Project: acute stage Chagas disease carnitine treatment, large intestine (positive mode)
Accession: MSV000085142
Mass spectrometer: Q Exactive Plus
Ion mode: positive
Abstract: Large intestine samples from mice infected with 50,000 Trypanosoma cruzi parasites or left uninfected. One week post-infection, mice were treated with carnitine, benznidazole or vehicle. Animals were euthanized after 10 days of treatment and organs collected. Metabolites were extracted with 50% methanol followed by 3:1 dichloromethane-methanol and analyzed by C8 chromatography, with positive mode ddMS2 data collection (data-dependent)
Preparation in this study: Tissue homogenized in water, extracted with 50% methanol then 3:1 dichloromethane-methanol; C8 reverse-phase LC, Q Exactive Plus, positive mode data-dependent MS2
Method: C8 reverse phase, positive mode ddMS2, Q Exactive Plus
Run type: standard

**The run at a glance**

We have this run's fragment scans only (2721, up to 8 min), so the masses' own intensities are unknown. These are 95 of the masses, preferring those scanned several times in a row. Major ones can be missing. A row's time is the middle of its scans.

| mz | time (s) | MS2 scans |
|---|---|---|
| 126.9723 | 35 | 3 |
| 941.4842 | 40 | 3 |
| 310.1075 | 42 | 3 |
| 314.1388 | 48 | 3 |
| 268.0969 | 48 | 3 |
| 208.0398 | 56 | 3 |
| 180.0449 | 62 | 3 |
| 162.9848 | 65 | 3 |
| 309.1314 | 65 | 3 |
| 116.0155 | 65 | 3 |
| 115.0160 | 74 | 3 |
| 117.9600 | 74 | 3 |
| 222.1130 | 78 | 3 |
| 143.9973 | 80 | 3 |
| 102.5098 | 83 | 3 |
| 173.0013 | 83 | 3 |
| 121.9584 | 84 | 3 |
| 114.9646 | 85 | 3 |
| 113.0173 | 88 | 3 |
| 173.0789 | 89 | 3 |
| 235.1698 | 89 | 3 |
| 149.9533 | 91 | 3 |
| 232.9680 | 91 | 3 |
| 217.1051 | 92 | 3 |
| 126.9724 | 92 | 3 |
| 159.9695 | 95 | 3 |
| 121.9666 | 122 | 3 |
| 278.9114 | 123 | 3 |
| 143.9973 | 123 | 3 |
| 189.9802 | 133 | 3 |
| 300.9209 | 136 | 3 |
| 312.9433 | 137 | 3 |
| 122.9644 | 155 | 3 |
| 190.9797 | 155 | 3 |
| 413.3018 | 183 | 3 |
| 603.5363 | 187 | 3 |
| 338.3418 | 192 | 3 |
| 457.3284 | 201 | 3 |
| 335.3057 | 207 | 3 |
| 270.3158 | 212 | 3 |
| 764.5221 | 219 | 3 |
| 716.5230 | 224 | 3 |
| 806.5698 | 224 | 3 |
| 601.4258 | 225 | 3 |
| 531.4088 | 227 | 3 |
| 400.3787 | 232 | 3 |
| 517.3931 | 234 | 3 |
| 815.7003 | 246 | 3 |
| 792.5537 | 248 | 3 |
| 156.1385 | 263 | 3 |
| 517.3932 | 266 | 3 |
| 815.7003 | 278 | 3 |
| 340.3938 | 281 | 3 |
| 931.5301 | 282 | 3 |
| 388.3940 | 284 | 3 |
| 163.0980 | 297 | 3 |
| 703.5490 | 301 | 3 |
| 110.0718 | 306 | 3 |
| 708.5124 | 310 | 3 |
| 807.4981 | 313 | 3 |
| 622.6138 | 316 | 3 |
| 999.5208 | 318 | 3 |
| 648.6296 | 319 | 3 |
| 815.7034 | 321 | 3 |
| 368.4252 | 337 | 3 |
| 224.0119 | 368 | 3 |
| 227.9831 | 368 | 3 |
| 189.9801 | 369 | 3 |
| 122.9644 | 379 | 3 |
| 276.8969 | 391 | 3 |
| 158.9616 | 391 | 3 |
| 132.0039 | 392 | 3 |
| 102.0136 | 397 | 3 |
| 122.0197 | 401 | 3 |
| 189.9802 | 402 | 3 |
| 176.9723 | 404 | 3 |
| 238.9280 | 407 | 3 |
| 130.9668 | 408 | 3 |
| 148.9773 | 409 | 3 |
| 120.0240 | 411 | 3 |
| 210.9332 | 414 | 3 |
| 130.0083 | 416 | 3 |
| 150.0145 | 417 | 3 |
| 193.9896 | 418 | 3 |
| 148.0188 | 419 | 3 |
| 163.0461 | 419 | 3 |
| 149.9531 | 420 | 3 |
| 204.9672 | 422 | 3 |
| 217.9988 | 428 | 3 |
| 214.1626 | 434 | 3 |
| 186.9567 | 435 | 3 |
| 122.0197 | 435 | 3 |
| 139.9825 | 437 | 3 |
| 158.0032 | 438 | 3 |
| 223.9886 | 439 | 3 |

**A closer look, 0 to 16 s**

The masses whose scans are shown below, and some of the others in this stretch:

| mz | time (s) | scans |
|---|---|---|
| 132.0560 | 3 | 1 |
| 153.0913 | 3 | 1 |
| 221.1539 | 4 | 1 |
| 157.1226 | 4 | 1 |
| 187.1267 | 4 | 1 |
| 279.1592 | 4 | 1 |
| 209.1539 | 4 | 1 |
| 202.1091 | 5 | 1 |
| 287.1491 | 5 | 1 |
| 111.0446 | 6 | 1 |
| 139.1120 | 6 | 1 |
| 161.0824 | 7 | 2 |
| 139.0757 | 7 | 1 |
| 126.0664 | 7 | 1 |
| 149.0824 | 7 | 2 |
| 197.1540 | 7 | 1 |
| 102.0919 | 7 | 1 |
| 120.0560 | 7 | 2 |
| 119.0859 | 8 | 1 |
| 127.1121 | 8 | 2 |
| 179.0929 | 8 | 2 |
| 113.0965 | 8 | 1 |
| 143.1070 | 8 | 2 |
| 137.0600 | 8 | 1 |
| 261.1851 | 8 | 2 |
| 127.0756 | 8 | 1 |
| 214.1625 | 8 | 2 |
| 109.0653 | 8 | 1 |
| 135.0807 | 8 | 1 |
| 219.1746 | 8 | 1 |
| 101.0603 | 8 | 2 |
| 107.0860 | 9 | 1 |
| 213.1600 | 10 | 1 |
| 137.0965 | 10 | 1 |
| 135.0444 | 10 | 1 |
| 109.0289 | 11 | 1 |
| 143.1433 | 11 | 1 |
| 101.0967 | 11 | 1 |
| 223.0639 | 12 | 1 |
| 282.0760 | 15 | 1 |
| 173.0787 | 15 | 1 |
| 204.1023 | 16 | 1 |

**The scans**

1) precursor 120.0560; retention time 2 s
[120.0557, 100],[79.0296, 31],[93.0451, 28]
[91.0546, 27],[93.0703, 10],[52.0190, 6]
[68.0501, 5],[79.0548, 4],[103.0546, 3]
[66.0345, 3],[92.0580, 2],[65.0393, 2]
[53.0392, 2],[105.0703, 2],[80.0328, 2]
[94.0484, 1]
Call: Ion formula C6H6N3+; adduct and structure open. May be an in-source fragment.
Peak assignments: 52.0190 = C3H2N+; 53.0392 = C4H5+; 65.0393 = C5H5+; 66.0345 = C4H4N+; 79.0296 = C4H3N2+; 93.0451 = C5H5N2+; 120.0557 = precursor

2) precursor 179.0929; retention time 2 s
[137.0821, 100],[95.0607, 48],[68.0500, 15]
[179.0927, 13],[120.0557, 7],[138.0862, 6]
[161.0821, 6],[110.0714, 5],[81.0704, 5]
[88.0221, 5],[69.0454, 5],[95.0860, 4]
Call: Ion formula C8H11N4O+; adduct and structure open.
Peak assignments: 68.0500 = C4H6N+; 69.0454 = C3H5N2+; 81.0704 = C6H9+; 95.0607 = C5H7N2+; 110.0714 = C5H8N3+; 120.0557 = C6H6N3+; 137.0821 = C6H9N4+; 161.0821 = C8H9N4+; 179.0927 = precursor

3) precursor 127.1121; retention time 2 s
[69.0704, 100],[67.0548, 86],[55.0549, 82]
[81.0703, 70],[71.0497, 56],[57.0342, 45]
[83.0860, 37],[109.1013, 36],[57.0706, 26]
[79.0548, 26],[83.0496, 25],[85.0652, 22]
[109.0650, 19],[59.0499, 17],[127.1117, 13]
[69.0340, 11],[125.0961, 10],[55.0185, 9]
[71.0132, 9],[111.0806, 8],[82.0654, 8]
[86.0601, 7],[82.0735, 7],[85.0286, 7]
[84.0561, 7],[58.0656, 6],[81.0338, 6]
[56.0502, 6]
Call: Ion C8H15O+, likely [M+H]+ of C8H14O; structure open.
Chance of each structure for C8H14O [M+H]+: 6-octenal, CC=CCCCCC=O, p=12%; Oct-1-en-3-one, C=CC(=O)CCCCC, p=10%; other, p=78%
Peak assignments: 55.0185 = C3H3O+; 55.0549 = C4H7+; 57.0342 = C3H5O+; 57.0706 = C4H9+; 59.0499 = C3H7O+; 67.0548 = C5H7+; 69.0340 = C4H5O+; 69.0704 = C5H9+; 71.0497 = C4H7O+; 79.0548 = C6H7+; 81.0703 = C6H9+; 83.0496 = C5H7O+; 83.0860 = C6H11+; 85.0652 = C5H9O+; 109.1013 = C8H13+; 111.0806 = C7H11O+; 127.1117 = precursor

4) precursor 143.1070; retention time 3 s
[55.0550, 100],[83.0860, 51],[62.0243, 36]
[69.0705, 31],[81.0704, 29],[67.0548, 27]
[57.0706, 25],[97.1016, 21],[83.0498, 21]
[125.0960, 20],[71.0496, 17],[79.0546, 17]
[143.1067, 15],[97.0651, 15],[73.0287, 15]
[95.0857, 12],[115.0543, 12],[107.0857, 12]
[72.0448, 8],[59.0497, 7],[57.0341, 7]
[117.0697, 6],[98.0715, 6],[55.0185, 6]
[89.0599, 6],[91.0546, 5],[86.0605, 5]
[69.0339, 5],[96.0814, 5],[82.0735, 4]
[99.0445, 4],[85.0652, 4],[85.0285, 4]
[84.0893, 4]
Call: Ion C8H15O2+, likely [M+H]+ of C8H14O2; structure open.
Peak assignments: 55.0185 = C3H3O+; 55.0550 = C4H7+; 57.0341 = C3H5O+; 57.0706 = C4H9+; 59.0497 = C3H7O+; 67.0548 = C5H7+; 69.0339 = C4H5O+; 69.0705 = C5H9+; 71.0496 = C4H7O+; 73.0287 = C3H5O2+; 79.0546 = C6H7+; 81.0704 = C6H9+; 83.0498 = C5H7O+; 83.0860 = C6H11+; 85.0285 = C4H5O2+; 85.0652 = C5H9O+; 91.0546 = C7H7+; 95.0857 = C7H11+; 97.0651 = C6H9O+; 97.1016 = C7H13+; 99.0445 = C5H7O2+; 107.0857 = C8H11+; 125.0960 = C8H13O+; 143.1067 = precursor

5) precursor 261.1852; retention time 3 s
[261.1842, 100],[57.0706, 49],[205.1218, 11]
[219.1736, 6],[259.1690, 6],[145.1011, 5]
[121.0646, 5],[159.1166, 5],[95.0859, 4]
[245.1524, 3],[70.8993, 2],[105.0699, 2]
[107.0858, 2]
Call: Ion C17H25O2+, likely [M+H]+ of C17H24O2; structure open.
Peak assignments: 57.0706 = C4H9+; 95.0859 = C7H11+; 105.0699 = C8H9+; 107.0858 = C8H11+; 121.0646 = C8H9O+; 145.1011 = C11H13+; 159.1166 = C12H15+; 261.1842 = precursor

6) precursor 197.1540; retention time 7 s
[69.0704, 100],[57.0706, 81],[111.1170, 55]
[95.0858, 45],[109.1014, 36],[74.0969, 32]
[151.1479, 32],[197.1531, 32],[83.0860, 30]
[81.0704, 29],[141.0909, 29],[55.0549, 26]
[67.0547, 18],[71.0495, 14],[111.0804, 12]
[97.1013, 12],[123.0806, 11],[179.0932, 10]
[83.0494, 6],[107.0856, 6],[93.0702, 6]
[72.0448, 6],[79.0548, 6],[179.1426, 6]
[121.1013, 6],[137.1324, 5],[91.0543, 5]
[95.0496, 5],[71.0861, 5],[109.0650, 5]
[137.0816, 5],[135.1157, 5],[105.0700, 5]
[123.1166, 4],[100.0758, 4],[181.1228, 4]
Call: Ion C12H21O2+, likely [M+H]+ of C12H20O2; structure open.
Peak assignments: 55.0549 = C4H7+; 57.0706 = C4H9+; 67.0547 = C5H7+; 69.0704 = C5H9+; 71.0495 = C4H7O+; 71.0861 = C5H11+; 79.0548 = C6H7+; 81.0704 = C6H9+; 83.0494 = C5H7O+; 83.0860 = C6H11+; 91.0543 = C7H7+; 93.0702 = C7H9+; 95.0496 = C6H7O+; 95.0858 = C7H11+; 97.1013 = C7H13+; 105.0700 = C8H9+; 107.0856 = C8H11+; 109.0650 = C7H9O+; 109.1014 = C8H13+; 111.0804 = C7H11O+; 111.1170 = C8H15+; 121.1013 = C9H13+; 123.0806 = C8H11O+; 123.1166 = C9H15+; 137.1324 = C10H17+; 141.0909 = C8H13O2+; 151.1479 = C11H19+; 179.1426 = C12H19O+; 181.1228 = C11H17O2+; 197.1531 = precursor

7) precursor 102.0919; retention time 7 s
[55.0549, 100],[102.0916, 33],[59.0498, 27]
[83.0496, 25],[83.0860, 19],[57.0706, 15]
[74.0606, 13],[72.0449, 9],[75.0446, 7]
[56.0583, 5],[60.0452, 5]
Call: Ion formula C5H12NO+; adduct and structure open.
Peak assignments: 55.0549 = C4H7+; 57.0706 = C4H9+; 59.0498 = C3H7O+; 60.0452 = C2H6NO+; 72.0449 = C3H6NO+; 74.0606 = C3H8NO+; 102.0916 = precursor

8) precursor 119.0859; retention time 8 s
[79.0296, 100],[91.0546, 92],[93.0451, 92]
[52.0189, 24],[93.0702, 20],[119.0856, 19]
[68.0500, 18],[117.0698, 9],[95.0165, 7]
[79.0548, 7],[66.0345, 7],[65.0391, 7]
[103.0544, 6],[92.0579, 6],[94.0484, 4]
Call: Ion formula probably C9H11+. Some main peaks are unassigned, so the spectrum may be mixed.

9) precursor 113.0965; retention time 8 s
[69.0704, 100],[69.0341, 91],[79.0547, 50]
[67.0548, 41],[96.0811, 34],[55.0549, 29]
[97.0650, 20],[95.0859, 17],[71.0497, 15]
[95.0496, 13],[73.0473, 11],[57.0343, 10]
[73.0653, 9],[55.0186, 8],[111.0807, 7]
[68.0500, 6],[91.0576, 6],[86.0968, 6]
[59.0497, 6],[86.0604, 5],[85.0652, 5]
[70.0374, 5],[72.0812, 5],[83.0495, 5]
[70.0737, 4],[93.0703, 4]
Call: Ion C7H13O+, likely [M+H]+ of C7H12O; structure open.
Peak assignments: 55.0186 = C3H3O+; 55.0549 = C4H7+; 57.0343 = C3H5O+; 59.0497 = C3H7O+; 67.0548 = C5H7+; 69.0341 = C4H5O+; 69.0704 = C5H9+; 71.0497 = C4H7O+; 73.0653 = C4H9O+; 79.0547 = C6H7+; 83.0495 = C5H7O+; 85.0652 = C5H9O+; 95.0859 = C7H11+; 97.0650 = C6H9O+

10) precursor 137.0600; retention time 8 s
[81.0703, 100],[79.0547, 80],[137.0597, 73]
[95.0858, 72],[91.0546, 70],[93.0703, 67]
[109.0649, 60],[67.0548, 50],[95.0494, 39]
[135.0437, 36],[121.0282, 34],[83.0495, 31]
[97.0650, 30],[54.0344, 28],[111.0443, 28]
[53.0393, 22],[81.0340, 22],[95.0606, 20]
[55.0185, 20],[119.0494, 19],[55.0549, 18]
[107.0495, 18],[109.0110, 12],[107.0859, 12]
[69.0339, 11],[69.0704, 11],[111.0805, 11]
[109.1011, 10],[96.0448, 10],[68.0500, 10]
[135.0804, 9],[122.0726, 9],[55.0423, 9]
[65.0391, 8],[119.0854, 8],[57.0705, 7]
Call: Ion formula C8H9O2+; adduct and structure open.
Peak assignments: 53.0393 = C4H5+; 55.0185 = C3H3O+; 55.0549 = C4H7+; 65.0391 = C5H5+; 67.0548 = C5H7+; 69.0339 = C4H5O+; 79.0547 = C6H7+; 81.0340 = C5H5O+; 81.0703 = C6H9+; 83.0495 = C5H7O+; 91.0546 = C7H7+; 93.0703 = C7H9+; 95.0494 = C6H7O+; 107.0495 = C7H7O+; 109.0649 = C7H9O+; 111.0443 = C6H7O2+; 119.0494 = C8H7O+; 121.0282 = C7H5O2+; 137.0597 = precursor

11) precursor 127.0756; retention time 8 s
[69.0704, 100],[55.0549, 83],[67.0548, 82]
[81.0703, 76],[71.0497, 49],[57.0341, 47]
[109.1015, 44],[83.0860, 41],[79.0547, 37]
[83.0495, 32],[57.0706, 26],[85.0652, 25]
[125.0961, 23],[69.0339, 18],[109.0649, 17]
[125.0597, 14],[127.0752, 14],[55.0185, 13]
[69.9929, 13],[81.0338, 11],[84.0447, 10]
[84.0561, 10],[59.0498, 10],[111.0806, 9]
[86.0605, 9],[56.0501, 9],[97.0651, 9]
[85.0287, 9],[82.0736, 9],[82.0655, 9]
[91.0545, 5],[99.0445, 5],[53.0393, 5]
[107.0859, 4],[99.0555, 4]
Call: Ion C7H11O2+, likely [M+H]+ of C7H10O2; structure open.
Peak assignments: 53.0393 = C4H5+; 55.0185 = C3H3O+; 55.0549 = C4H7+; 57.0341 = C3H5O+; 57.0706 = C4H9+; 59.0498 = C3H7O+; 67.0548 = C5H7+; 69.0339 = C4H5O+; 69.0704 = C5H9+; 71.0497 = C4H7O+; 79.0547 = C6H7+; 81.0338 = C5H5O+; 81.0703 = C6H9+; 83.0495 = C5H7O+; 83.0860 = C6H11+; 85.0287 = C4H5O2+; 85.0652 = C5H9O+; 91.0545 = C7H7+; 97.0651 = C6H9O+; 99.0445 = C5H7O2+; 109.0649 = C7H9O+; 127.0752 = precursor

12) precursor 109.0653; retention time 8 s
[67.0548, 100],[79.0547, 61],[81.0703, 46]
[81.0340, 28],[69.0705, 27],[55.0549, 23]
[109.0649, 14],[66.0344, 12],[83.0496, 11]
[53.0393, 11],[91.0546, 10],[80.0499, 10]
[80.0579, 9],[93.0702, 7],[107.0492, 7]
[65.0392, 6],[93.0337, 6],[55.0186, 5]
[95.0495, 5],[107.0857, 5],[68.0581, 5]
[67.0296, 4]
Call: Appears at about the same time as scan 11, and together they fit one molecule, C7H10O2, as [M+H]+ there and [M+H-H2O]+ here. So this ion is probably C7H9O+.
Peak assignments: 53.0393 = C4H5+; 55.0186 = C3H3O+; 55.0549 = C4H7+; 65.0392 = C5H5+; 67.0548 = C5H7+; 79.0547 = C6H7+; 81.0340 = C5H5O+; 81.0703 = C6H9+; 83.0496 = C5H7O+; 91.0546 = C7H7+; 93.0337 = C6H5O+; 95.0495 = C6H7O+; 109.0649 = precursor

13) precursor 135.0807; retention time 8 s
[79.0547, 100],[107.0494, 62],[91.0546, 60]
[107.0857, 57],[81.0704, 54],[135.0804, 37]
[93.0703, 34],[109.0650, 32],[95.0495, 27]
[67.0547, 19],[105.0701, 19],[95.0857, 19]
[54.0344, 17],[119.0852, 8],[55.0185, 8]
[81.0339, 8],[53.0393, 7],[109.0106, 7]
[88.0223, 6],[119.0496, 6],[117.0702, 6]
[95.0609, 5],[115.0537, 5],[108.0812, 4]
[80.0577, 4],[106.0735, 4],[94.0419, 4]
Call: Ion formula C9H11O+; adduct and structure open.
Peak assignments: 53.0393 = C4H5+; 55.0185 = C3H3O+; 67.0547 = C5H7+; 79.0547 = C6H7+; 81.0339 = C5H5O+; 81.0704 = C6H9+; 91.0546 = C7H7+; 93.0703 = C7H9+; 95.0495 = C6H7O+; 105.0701 = C8H9+; 107.0494 = C7H7O+; 107.0857 = C8H11+; 109.0650 = C7H9O+; 117.0702 = C9H9+; 119.0496 = C8H7O+; 135.0804 = precursor

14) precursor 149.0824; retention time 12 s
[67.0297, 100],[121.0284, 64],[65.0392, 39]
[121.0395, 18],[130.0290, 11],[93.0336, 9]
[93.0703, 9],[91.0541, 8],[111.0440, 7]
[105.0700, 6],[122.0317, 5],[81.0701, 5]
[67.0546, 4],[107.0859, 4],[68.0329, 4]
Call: Ion formula C7H9N4+; adduct and structure open.
Peak assignments: 65.0392 = C5H5+; 67.0297 = C3H3N2+; 67.0546 = C5H7+

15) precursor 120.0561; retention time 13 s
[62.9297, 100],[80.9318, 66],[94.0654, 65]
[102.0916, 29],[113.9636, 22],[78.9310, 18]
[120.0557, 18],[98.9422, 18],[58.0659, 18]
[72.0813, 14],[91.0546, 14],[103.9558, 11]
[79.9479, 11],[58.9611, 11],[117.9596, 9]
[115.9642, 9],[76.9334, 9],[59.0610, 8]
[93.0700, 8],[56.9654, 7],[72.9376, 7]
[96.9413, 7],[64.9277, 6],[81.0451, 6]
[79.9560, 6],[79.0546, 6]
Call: Ion formula C6H6N3+; adduct and structure open. May be an in-source fragment. Some main peaks are unassigned, so the spectrum may be mixed.

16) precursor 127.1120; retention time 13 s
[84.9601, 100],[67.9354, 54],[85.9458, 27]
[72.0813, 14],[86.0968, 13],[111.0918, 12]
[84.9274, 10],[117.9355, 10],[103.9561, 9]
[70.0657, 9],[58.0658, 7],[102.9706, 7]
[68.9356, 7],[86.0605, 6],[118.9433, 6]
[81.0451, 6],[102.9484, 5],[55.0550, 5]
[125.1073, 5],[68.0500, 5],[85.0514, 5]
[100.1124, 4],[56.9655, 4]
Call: Small ions: 111.0918 C6H11N2+, 86.0968 C5H12N+, 72.0813 C4H10N+, 70.0657 C4H8N+, 58.0658 C3H8N+, 55.0550 C4H7+.

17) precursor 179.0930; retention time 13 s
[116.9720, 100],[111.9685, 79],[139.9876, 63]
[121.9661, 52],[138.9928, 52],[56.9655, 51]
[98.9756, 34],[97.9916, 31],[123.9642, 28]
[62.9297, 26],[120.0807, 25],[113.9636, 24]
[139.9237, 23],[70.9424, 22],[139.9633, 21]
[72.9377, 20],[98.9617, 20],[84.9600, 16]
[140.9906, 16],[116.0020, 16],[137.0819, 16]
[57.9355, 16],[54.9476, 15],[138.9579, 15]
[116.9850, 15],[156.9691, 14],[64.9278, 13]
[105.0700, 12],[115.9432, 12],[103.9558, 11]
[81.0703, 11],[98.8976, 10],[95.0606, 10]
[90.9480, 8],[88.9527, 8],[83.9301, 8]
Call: Ion formula C8H11N4O+; adduct and structure open. A better scan would help confirm this. Some main peaks are unassigned, so the spectrum may be mixed.

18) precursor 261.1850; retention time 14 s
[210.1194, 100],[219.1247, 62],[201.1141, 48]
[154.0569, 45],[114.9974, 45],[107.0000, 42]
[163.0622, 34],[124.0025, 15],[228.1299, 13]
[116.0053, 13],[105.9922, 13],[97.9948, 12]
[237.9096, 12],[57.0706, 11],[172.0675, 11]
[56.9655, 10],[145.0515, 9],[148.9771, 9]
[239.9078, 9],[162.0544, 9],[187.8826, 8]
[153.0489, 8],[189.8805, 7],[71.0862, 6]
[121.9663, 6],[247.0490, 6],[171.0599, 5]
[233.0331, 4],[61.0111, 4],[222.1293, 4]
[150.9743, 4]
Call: Ion formula C17H25O2+; adduct and structure open. A better scan would help confirm this. Some main peaks are unassigned, so the spectrum may be mixed.

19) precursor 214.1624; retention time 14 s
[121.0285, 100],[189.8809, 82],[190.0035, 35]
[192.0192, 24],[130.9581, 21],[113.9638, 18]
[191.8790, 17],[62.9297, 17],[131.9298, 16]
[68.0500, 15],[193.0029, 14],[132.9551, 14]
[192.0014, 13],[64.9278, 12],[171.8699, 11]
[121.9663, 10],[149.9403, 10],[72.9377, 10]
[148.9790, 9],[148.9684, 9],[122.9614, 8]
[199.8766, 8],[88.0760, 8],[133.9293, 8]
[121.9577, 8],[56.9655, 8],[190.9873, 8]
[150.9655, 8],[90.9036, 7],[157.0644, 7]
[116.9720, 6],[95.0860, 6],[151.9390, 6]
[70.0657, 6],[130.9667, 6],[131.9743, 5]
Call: Ion formula probably C12H24NS+. A better scan would help confirm this. Some main peaks are unassigned, so the spectrum may be mixed.

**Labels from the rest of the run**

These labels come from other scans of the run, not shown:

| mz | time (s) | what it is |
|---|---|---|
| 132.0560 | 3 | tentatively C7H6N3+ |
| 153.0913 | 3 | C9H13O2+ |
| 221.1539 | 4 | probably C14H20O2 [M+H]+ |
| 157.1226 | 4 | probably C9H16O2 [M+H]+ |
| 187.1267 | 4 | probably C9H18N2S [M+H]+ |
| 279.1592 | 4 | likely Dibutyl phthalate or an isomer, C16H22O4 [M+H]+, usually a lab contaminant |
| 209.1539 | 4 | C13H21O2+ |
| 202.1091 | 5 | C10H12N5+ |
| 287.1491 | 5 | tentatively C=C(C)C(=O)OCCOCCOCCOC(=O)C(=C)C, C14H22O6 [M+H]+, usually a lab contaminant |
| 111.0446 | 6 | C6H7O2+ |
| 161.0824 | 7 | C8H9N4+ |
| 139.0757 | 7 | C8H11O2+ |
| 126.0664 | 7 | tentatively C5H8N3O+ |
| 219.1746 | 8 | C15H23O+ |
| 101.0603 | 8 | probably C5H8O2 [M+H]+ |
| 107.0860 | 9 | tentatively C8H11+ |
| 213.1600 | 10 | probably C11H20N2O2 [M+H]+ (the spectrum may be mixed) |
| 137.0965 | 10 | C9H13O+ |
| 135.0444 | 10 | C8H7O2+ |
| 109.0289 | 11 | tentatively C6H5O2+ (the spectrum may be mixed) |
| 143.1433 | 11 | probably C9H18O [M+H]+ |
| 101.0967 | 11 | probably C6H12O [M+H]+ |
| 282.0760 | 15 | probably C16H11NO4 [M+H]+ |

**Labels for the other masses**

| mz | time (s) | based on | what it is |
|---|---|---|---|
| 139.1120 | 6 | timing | probably [M+H-H2O]+ of the molecule that gives 157.1226 (C9H16O2) |
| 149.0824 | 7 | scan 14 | C7H9N4+ |
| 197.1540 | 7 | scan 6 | probably C12H20O2 [M+H]+ |
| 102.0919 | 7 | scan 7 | C5H12NO+ |
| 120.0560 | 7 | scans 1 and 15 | probably C6H6N3+ |
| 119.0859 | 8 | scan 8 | tentatively C9H11+ (the spectrum may be mixed) |
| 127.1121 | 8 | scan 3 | probably C8H14O [M+H]+ |
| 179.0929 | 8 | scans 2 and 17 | C8H11N4O+ |
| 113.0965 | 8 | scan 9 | probably C7H12O [M+H]+ |
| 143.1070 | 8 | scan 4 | probably C8H14O2 [M+H]+ |
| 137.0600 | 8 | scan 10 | C8H9O2+ |
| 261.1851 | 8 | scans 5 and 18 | probably C17H24O2 [M+H]+ |
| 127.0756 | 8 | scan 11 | probably C7H10O2 [M+H]+ |
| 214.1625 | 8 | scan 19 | tentatively C12H24NS+ (the spectrum may be mixed) |
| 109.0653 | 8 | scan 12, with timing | probably [M+H-H2O]+ of the molecule that gives 127.0756 (C7H10O2) |
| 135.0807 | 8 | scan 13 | C9H11O+ |
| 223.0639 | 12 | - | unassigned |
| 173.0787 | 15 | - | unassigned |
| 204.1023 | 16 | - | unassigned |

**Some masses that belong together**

- At 4 s, 2 masses probably come from one molecule, C9H16O2: 157.1226 [M+H]+ and 139.1120 [M+H-H2O]+.
- At 8 s, 2 masses probably come from one molecule, C7H10O2: 127.0756 [M+H]+ and 109.0653 [M+H-H2O]+.